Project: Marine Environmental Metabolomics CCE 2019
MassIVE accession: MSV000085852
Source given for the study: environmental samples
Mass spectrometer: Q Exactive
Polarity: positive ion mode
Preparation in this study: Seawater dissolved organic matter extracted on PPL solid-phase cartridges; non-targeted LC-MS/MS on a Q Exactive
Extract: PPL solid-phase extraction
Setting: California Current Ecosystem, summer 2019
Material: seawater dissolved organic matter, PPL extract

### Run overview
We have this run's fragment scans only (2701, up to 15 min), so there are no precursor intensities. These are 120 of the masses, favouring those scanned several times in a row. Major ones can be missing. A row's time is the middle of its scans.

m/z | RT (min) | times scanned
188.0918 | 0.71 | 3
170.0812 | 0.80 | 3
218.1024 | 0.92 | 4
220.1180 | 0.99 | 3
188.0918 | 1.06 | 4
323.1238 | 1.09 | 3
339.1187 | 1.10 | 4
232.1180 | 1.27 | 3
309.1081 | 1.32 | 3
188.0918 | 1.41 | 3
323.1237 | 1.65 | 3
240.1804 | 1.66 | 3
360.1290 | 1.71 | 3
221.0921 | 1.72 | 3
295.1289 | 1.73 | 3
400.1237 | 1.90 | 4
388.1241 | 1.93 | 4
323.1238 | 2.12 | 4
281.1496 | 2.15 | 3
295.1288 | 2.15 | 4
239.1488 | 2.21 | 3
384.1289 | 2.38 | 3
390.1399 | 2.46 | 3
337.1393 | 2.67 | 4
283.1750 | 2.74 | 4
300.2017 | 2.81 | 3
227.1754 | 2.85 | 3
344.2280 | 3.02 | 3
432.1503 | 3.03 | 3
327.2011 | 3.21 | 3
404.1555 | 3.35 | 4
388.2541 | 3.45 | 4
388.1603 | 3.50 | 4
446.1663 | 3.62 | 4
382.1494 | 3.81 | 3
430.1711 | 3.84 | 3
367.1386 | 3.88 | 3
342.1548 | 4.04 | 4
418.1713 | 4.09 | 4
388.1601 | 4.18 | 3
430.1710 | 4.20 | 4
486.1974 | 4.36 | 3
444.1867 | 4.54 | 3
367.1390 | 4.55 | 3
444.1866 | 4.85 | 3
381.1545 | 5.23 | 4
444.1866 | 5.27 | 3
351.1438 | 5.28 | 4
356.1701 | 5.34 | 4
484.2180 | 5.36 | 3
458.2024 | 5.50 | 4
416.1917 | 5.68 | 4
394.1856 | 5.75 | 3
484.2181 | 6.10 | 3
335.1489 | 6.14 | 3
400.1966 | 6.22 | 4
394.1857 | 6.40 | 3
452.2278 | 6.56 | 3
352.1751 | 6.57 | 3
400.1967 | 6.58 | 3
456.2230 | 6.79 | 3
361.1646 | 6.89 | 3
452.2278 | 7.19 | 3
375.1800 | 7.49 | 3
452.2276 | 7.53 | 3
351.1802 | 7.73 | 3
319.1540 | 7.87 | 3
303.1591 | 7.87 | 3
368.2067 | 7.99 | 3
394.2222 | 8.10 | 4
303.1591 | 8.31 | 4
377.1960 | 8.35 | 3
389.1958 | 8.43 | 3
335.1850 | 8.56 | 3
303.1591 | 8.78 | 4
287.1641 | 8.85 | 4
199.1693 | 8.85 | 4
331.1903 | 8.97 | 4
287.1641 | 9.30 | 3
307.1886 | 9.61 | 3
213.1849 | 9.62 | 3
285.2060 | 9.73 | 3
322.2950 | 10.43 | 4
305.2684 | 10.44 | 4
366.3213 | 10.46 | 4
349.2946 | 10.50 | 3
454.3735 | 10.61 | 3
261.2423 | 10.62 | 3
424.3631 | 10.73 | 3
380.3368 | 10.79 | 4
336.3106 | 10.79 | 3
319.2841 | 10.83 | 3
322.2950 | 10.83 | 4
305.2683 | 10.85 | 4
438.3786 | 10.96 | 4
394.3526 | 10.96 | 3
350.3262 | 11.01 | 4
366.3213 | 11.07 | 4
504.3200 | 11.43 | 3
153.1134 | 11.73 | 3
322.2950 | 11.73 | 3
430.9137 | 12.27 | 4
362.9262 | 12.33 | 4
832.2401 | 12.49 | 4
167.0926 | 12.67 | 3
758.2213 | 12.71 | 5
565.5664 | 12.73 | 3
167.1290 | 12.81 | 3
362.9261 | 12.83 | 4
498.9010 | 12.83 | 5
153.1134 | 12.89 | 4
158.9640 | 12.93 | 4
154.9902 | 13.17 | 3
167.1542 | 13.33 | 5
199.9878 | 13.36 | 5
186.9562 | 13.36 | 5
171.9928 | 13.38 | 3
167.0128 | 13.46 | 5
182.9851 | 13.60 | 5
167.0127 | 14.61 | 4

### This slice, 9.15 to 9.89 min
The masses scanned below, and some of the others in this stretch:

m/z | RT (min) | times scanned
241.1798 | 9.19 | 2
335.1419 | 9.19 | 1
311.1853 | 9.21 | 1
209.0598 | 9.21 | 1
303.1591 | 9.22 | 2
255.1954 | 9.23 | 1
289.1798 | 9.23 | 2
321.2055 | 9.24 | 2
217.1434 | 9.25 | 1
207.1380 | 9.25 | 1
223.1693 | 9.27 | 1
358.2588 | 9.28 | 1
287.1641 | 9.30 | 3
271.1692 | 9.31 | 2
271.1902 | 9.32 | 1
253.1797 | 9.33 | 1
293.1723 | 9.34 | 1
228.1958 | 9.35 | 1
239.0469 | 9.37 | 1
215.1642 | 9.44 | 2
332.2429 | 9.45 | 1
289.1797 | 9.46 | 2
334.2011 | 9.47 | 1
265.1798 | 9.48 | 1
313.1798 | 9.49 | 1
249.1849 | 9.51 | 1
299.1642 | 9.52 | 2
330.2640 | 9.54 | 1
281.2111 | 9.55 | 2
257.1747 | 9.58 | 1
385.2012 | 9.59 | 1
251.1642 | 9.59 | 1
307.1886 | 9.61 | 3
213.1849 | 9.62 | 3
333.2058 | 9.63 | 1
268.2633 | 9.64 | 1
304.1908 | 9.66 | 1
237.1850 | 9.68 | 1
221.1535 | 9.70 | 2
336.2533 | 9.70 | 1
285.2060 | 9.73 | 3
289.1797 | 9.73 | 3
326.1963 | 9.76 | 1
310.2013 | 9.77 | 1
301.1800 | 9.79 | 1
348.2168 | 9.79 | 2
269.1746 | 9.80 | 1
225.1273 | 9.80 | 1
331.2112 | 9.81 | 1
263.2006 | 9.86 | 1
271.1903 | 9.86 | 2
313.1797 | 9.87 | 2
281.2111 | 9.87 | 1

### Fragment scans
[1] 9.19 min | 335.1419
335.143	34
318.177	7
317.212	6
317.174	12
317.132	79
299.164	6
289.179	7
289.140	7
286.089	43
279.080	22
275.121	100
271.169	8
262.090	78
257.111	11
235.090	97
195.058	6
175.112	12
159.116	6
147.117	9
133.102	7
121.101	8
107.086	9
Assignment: Formula candidates: C17H23N2O3S+, score 0.89. The first would be C17H22N2O3S as [M+H]+. If C17H23N2O3S+: fragment formulas: 317.132 C17H21N2O2S+, 286.089 C16H16NO2S+, 279.080 C13H15N2O3S+, 275.121 C15H19N2OS+, 262.090 C14H16NO2S+, 257.111 C15H17N2S+, 235.090 C12H15N2OS+, 195.058 C9H11N2OS+, 175.112 C12H15O+, 159.116 C12H15+, 147.117 C11H15+, 133.102 C10H13+, 121.101 C9H13+, 107.086 C8H11+. Precursor loses H2O to 317.132, C4H8 to 279.080, C2H4O2 to 275.121.

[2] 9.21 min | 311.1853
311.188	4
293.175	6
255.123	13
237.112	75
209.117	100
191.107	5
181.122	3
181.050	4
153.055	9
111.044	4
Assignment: C17H27O5+; most likely C17H26O5 as [M+H]+. No structure assigned.
Annotated peaks:
111.044 C6H7O2+
153.055 C8H9O3+
181.050 C9H9O4+
191.107 C12H15O2+
209.117 C12H17O3+
237.112 C13H17O4+ (loss of C4H10O)
255.123 C13H19O5+ (loss of C4H8)
293.175 C17H25O4+ (loss of H2O)
311.188 C17H27O5+ precursor

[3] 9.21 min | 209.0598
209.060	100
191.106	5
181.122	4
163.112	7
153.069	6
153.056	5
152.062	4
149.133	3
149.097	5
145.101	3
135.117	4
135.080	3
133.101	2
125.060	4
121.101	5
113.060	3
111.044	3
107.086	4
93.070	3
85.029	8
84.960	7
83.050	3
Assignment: Ion formula C14H9O2+; adduct and structure open. May be an in-source fragment.

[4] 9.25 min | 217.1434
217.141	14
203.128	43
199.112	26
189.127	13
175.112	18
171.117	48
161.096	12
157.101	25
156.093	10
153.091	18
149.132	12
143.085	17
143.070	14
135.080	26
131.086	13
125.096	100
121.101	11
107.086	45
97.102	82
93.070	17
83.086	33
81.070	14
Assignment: C11H21O4+; most likely C11H20O4 as [M+H]+. No structure assigned.
Structure candidates for C11H20O4 [M+H]+, most likely first:
Dimethyl azelate, COC(=O)CCCCCCCC(=O)OC (16%)
azelaic acid monoethyl ester, CCOC(=O)CCCCCCCC(=O)O (7%)
10-Methoxy-10-oxodecanoic acid, COC(=O)CCCCCCCCC(=O)O (6%)
not listed (71%)
Annotated peaks:
81.070 C6H9+
83.086 C6H11+
93.070 C7H9+
97.102 C7H13+
107.086 C8H11+
121.101 C9H13+
125.096 C8H13O+ (loss of C3H8O3)
131.086 C10H11+
135.080 C9H11O+
143.070 C7H11O3+ (loss of C4H10O)
153.091 C9H13O2+
203.128 C10H19O4+ (loss of CH2)

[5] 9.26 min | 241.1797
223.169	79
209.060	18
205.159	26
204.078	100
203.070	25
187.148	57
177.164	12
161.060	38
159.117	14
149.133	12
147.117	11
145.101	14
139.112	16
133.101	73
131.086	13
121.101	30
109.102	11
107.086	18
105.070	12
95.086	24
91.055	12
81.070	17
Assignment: Ion formula C14H25O3+; adduct and structure open.
Annotated peaks:
81.070 C6H9+
91.055 C7H7+
95.086 C7H11+
105.070 C8H9+
107.086 C8H11+
109.102 C8H13+
121.101 C9H13+
131.086 C10H11+
139.112 C9H15O+
145.101 C11H13+
147.117 C11H15+
149.133 C11H17+ (loss of C3H8O3)
159.117 C12H15+
177.164 C13H21+ (loss of CH2O2 + H2O)
187.148 C14H19+ (loss of 3 H2O)
205.159 C14H21O+ (loss of 2 H2O)
223.169 C14H23O2+ (loss of H2O)

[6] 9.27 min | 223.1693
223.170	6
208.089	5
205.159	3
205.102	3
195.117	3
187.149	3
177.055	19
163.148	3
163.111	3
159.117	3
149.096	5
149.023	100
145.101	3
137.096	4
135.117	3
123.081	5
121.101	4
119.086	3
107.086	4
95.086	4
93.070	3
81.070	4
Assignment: Ion formula C14H23O2+; adduct and structure open. Some main peaks are unassigned, so the spectrum may be mixed.

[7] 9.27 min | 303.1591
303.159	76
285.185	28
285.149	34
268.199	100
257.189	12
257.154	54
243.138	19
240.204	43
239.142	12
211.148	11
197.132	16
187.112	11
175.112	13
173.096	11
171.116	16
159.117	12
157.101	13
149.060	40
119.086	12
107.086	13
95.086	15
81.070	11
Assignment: Ion formula C18H23O4+; adduct and structure open.
Annotated peaks:
81.070 C6H9+
95.086 C7H11+
107.086 C8H11+
119.086 C9H11+
149.060 C9H9O2+
157.101 C12H13+
159.117 C12H15+
171.116 C13H15+
173.096 C12H13O+
175.112 C12H15O+
187.112 C13H15O+
197.132 C15H17+
211.148 C16H19+ (loss of C2H4O4)
243.138 C16H19O2+ (loss of C2H4O2)
257.154 C17H21O2+ (loss of CH2O2)
285.149 C18H21O3+ (loss of H2O)
303.159 C18H23O4+ precursor

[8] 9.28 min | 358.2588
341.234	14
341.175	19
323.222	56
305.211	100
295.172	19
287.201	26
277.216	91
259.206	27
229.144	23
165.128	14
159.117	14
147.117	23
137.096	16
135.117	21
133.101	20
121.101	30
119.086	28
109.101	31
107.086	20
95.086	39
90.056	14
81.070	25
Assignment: C19H36NO5+; most likely C19H32O5 as [M+NH4]+. No structure assigned.
Annotated peaks:
81.070 C6H9+
95.086 C7H11+
107.086 C8H11+
109.101 C8H13+
119.086 C9H11+
121.101 C9H13+
133.101 C10H13+
135.117 C10H15+
137.096 C9H13O+
147.117 C11H15+
159.117 C12H15+
165.128 C11H17O+
229.144 C12H21O4+
259.206 C18H27O+
277.216 C18H29O2+
287.201 C19H27O2+
323.222 C19H31O4+ (loss of H2O + NH3)
341.234 C19H33O5+ (loss of NH3)

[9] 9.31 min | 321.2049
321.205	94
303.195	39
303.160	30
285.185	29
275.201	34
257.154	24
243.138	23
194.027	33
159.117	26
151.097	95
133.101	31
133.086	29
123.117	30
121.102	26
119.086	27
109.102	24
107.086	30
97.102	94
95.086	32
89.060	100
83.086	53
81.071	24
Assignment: Formula candidates: C19H29O4+, score 0.86. The first would be C19H28O4 as [M+H]+. If C19H29O4+: peaks explained: 303.195 C19H27O3+, 285.185 C19H25O2+, 275.201 C18H27O2+, 257.154 C17H21O2+, 243.138 C16H19O2+, 159.117 C12H15+, 151.097 C6H15O4+, 133.101 C10H13+, 123.117 C9H15+, 121.102 C9H13+, 119.086 C9H11+, 109.102 C8H13+, 107.086 C8H11+, 97.102 C7H13+, 95.086 C7H11+, 83.086 C6H11+, 81.071 C6H9+. Precursor loses H2O to 303.195, 2 H2O to 285.185, CH2O2 to 275.201.

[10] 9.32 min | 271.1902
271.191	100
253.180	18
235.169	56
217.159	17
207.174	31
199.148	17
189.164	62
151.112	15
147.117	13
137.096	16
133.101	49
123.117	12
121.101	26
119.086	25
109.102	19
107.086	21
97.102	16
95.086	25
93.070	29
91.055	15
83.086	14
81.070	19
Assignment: C15H27O4+; most likely C15H26O4 as [M+H]+. No structure assigned. Class: Fatty Acyls.
Annotated peaks:
81.070 C6H9+
83.086 C6H11+
91.055 C7H7+
93.070 C7H9+
95.086 C7H11+
97.102 C7H13+
107.086 C8H11+
109.102 C8H13+
119.086 C9H11+
121.101 C9H13+
123.117 C9H15+
133.101 C10H13+
137.096 C9H13O+
147.117 C11H15+
151.112 C10H15O+
189.164 C14H21+
199.148 C15H19+
207.174 C14H23O+ (loss of CH2O2 + H2O)
217.159 C15H21O+ (loss of 3 H2O)
235.169 C15H23O2+ (loss of 2 H2O)
253.180 C15H25O3+ (loss of H2O)
271.191 C15H27O4+ precursor

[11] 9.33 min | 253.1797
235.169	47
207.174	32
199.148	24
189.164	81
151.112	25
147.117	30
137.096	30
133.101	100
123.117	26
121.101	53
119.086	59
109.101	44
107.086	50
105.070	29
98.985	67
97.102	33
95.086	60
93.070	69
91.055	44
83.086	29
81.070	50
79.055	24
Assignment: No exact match. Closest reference: Brassylic acid, O=C(O)CCCCCCCCCCCC(=O)O ([M+H-H2O]+ 227.1642), shifted by +26.0157 (+C2H2). 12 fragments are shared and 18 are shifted. That gives C15H25O3+. Treat the relationship as a lead only.
Annotated peaks:
79.055 C6H7+
81.070 C6H9+
83.086 C6H11+
91.055 C7H7+
93.070 C7H9+
95.086 C7H11+
97.102 C7H13+
105.070 C8H9+
107.086 C8H11+
109.101 C8H13+
119.086 C9H11+
121.101 C9H13+
123.117 C9H15+
133.101 C10H13+
137.096 C9H13O+
147.117 C11H15+
151.112 C10H15O+
189.164 C14H21+ (loss of CH2O2 + H2O)
199.148 C15H19+ (loss of 3 H2O)
207.174 C14H23O+ (loss of CH2O2)
235.169 C15H23O2+ (loss of H2O)

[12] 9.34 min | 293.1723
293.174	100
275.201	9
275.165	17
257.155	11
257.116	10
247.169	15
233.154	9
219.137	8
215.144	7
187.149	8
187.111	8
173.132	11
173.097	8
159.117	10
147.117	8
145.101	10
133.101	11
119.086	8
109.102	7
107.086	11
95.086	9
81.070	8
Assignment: Comes out with scan 10, and together they fit one molecule, C15H26O4, as [M+H]+ there and [M+Na]+ here. The ion is then C15H26NaO4+.
Annotated peaks:
81.070 C6H9+
95.086 C7H11+
107.086 C8H11+
109.102 C8H13+
119.086 C9H11+
133.101 C10H13+
145.101 C11H13+
147.117 C11H15+
159.117 C12H15+
173.097 C12H13O+
173.132 C13H17+
187.111 C13H15O+
187.149 C14H19+
215.144 C15H19O+
219.137 C12H20NaO2+ (loss of C3H6O2)
233.154 C15H21O2+
293.174 C15H26NaO4+ precursor

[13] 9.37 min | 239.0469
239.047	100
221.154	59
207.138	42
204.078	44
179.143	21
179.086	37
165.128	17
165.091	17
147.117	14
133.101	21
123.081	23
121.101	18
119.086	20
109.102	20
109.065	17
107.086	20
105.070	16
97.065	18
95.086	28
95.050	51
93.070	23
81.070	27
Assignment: Ion formula probably C12H12ClO3+.

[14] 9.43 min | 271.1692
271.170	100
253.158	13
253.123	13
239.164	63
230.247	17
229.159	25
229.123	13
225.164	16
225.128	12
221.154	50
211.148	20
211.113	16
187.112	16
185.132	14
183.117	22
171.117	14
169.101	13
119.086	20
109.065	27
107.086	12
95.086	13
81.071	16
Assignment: Ion formula C18H23O2+; adduct and structure open.
Annotated peaks:
81.071 C6H9+
95.086 C7H11+
107.086 C8H11+
109.065 C7H9O+
119.086 C9H11+
169.101 C13H13+
171.117 C13H15+
183.117 C14H15+ (loss of C4H8O2)
185.132 C14H17+ (loss of C4H6O2)
187.112 C13H15O+ (loss of C5H8O)
211.113 C15H15O+ (loss of C3H8O)
211.148 C16H19+ (loss of C2H4O2)
221.154 C14H21O2+ (loss of C4H2)
225.128 C16H17O+ (loss of C2H6O)
225.164 C17H21+ (loss of CH2O2)
229.123 C15H17O2+ (loss of C3H6)
229.159 C16H21O+ (loss of C2H2O)
271.170 C18H23O2+ precursor

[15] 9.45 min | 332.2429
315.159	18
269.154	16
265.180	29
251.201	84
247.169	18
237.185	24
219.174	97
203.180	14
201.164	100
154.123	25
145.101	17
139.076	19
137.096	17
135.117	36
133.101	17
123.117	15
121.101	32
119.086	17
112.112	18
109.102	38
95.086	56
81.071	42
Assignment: Ion formula C17H34NO5+; adduct and structure open.
Annotated peaks:
81.071 C6H9+
95.086 C7H11+
109.102 C8H13+
119.086 C9H11+
121.101 C9H13+
123.117 C9H15+
133.101 C10H13+
135.117 C10H15+
137.096 C9H13O+
139.076 C8H11O2+
145.101 C11H13+
154.123 C9H16NO+
201.164 C15H21+
203.180 C15H23+
219.174 C15H23O+
237.185 C15H25O2+
247.169 C16H23O2+
251.201 C16H27O2+
265.180 C16H25O3+

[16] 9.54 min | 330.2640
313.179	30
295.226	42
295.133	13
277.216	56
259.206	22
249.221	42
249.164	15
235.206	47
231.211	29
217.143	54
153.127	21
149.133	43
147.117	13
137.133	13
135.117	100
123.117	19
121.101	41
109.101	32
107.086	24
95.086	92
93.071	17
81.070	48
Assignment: C18H36NO4+; most likely C18H32O4 as [M+NH4]+. No structure assigned.
Annotated peaks:
81.070 C6H9+
93.071 C7H9+
95.086 C7H11+
107.086 C8H11+
109.101 C8H13+
121.101 C9H13+
123.117 C9H15+
135.117 C10H15+
137.133 C10H17+
147.117 C11H15+
149.133 C11H17+
153.127 C10H17O+
217.143 C11H21O4+
231.211 C17H27+
235.206 C16H27O+
249.221 C17H29O+
259.206 C18H27O+
277.216 C18H29O2+ (loss of 2 H2O + NH3)

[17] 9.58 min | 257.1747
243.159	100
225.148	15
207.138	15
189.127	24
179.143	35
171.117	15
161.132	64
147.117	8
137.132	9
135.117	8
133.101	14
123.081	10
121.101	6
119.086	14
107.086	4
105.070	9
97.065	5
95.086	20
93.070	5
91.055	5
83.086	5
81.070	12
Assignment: Ion formula C14H25O4+; adduct and structure open.
Annotated peaks:
81.070 C6H9+
83.086 C6H11+
91.055 C7H7+
93.070 C7H9+
95.086 C7H11+
97.065 C6H9O+
105.070 C8H9+
107.086 C8H11+
119.086 C9H11+
121.101 C9H13+
123.081 C8H11O+
133.101 C10H13+
135.117 C10H15+
137.132 C10H17+
147.117 C11H15+
161.132 C12H17+
171.117 C13H15+
179.143 C12H19O+ (loss of C2H6O3)
189.127 C13H17O+
207.138 C13H19O2+
225.148 C13H21O3+ (loss of CH4O)
243.159 C13H23O4+ (loss of CH2)

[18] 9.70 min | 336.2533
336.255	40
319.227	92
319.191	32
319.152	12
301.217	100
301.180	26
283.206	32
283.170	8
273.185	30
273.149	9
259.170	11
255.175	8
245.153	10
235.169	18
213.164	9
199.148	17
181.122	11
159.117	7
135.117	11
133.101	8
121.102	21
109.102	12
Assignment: C20H34NO3+; most likely C20H30O3 as [M+NH4]+. No structure assigned.
Annotated peaks:
109.102 C8H13+
121.102 C9H13+
133.101 C10H13+
135.117 C10H15+
159.117 C12H15+
181.122 C11H17O2+
235.169 C15H23O2+
255.175 C18H23O+
259.170 C17H23O2+
273.185 C18H25O2+
283.206 C20H27O+ (loss of 2 H2O + NH3)
301.217 C20H29O2+ (loss of H2O + NH3)
319.227 C20H31O3+ (loss of NH3)
336.255 C20H34NO3+ precursor

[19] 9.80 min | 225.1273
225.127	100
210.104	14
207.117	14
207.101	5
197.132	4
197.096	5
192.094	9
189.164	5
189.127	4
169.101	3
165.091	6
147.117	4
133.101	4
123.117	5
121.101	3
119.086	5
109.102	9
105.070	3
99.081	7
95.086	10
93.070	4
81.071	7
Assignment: Ion formula C16H17O+; adduct and structure open.
Annotated peaks:
81.071 C6H9+
93.070 C7H9+
95.086 C7H11+
99.081 C6H11O+
105.070 C8H9+
109.102 C8H13+
119.086 C9H11+
121.101 C9H13+
133.101 C10H13+ (loss of C6H4O)
169.101 C13H13+ (loss of C3H4O)
192.094 C15H12+•
197.096 C14H13O+ (loss of C2H4)
197.132 C15H17+ (loss of CO)
207.117 C16H15+ (loss of H2O)
210.104 C15H14O+•
225.127 C16H17O+ precursor

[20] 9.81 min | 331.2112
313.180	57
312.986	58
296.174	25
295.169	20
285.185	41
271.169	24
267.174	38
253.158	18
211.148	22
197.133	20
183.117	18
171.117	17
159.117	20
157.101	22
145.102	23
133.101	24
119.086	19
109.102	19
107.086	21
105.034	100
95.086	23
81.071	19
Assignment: Ion formula C17H31O6+; adduct and structure open. This ion alone may not settle the call.
Annotated peaks:
81.071 C6H9+
95.086 C7H11+
105.034 C7H5O+
107.086 C8H11+
109.102 C8H13+
119.086 C9H11+
133.101 C10H13+
145.102 C11H13+
157.101 C12H13+
159.117 C12H15+
171.117 C13H15+
183.117 C14H15+
197.133 C15H17+
211.148 C16H19+

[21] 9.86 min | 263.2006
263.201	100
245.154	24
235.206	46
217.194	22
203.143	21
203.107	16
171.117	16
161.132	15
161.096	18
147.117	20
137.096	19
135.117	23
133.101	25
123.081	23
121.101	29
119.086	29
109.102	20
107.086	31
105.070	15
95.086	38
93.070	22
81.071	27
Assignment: Ion formula C17H27O2+; adduct and structure open.
Annotated peaks:
81.071 C6H9+
93.070 C7H9+
95.086 C7H11+
105.070 C8H9+
107.086 C8H11+
109.102 C8H13+
119.086 C9H11+
121.101 C9H13+
123.081 C8H11O+
133.101 C10H13+
135.117 C10H15+
137.096 C9H13O+
147.117 C11H15+
161.096 C11H13O+
161.132 C12H17+
203.143 C14H19O+ (loss of C3H8O)
235.206 C16H27O+ (loss of CO)
263.201 C17H27O2+ precursor

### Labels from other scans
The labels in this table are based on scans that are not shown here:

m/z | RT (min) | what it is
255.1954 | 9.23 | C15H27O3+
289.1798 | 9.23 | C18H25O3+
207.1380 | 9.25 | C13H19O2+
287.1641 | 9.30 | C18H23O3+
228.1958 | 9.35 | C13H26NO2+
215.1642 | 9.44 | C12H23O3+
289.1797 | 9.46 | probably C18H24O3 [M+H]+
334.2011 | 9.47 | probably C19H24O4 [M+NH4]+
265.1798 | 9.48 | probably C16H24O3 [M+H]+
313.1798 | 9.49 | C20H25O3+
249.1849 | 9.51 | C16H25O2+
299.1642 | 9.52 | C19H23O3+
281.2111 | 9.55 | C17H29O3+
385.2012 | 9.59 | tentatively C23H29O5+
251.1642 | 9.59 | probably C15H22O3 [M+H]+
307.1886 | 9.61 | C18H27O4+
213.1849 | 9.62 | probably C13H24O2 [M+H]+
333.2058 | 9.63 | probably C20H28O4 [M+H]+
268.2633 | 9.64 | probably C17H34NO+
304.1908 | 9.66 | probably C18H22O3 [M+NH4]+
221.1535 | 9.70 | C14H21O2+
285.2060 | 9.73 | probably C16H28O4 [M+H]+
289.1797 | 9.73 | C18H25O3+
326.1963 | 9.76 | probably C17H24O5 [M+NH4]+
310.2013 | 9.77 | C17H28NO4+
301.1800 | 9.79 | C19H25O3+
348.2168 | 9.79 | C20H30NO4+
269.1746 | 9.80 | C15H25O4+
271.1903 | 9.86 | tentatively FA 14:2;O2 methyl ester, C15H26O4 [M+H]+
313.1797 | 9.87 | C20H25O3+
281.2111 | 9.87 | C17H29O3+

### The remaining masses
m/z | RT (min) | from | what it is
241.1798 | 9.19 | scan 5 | C14H25O3+
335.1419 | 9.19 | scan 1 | unlabelled
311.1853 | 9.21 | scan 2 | probably C17H26O5 [M+H]+
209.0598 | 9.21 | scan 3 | probably C14H9O2+
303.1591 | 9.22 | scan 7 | C18H23O4+
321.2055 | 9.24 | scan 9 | unlabelled
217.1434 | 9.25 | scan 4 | probably C11H20O4 [M+H]+
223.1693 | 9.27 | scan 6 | probably C14H23O2+ (the spectrum may be mixed)
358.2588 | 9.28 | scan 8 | probably C19H32O5 [M+NH4]+
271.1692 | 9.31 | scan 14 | C18H23O2+
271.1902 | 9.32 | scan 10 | probably C15H26O4 [M+H]+
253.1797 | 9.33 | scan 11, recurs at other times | C15H25O3+ (perhaps background, or a peak's tail)
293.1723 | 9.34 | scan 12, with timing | probably [M+Na]+ of the molecule that gives 271.1902 (C15H26O4)
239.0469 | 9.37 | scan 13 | tentatively C12H12ClO3+
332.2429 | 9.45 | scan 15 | C17H34NO5+
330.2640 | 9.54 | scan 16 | probably C18H32O4 [M+NH4]+
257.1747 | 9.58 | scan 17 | C14H25O4+
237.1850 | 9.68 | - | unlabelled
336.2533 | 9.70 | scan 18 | probably C20H30O3 [M+NH4]+
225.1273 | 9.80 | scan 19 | C16H17O+
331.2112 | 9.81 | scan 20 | probably C17H31O6+
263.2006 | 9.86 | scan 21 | C17H27O2+

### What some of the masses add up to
- At 9.32 min, 2 masses probably come from one molecule, C15H26O4: 271.1902 [M+H]+ and 293.1723 [M+Na]+.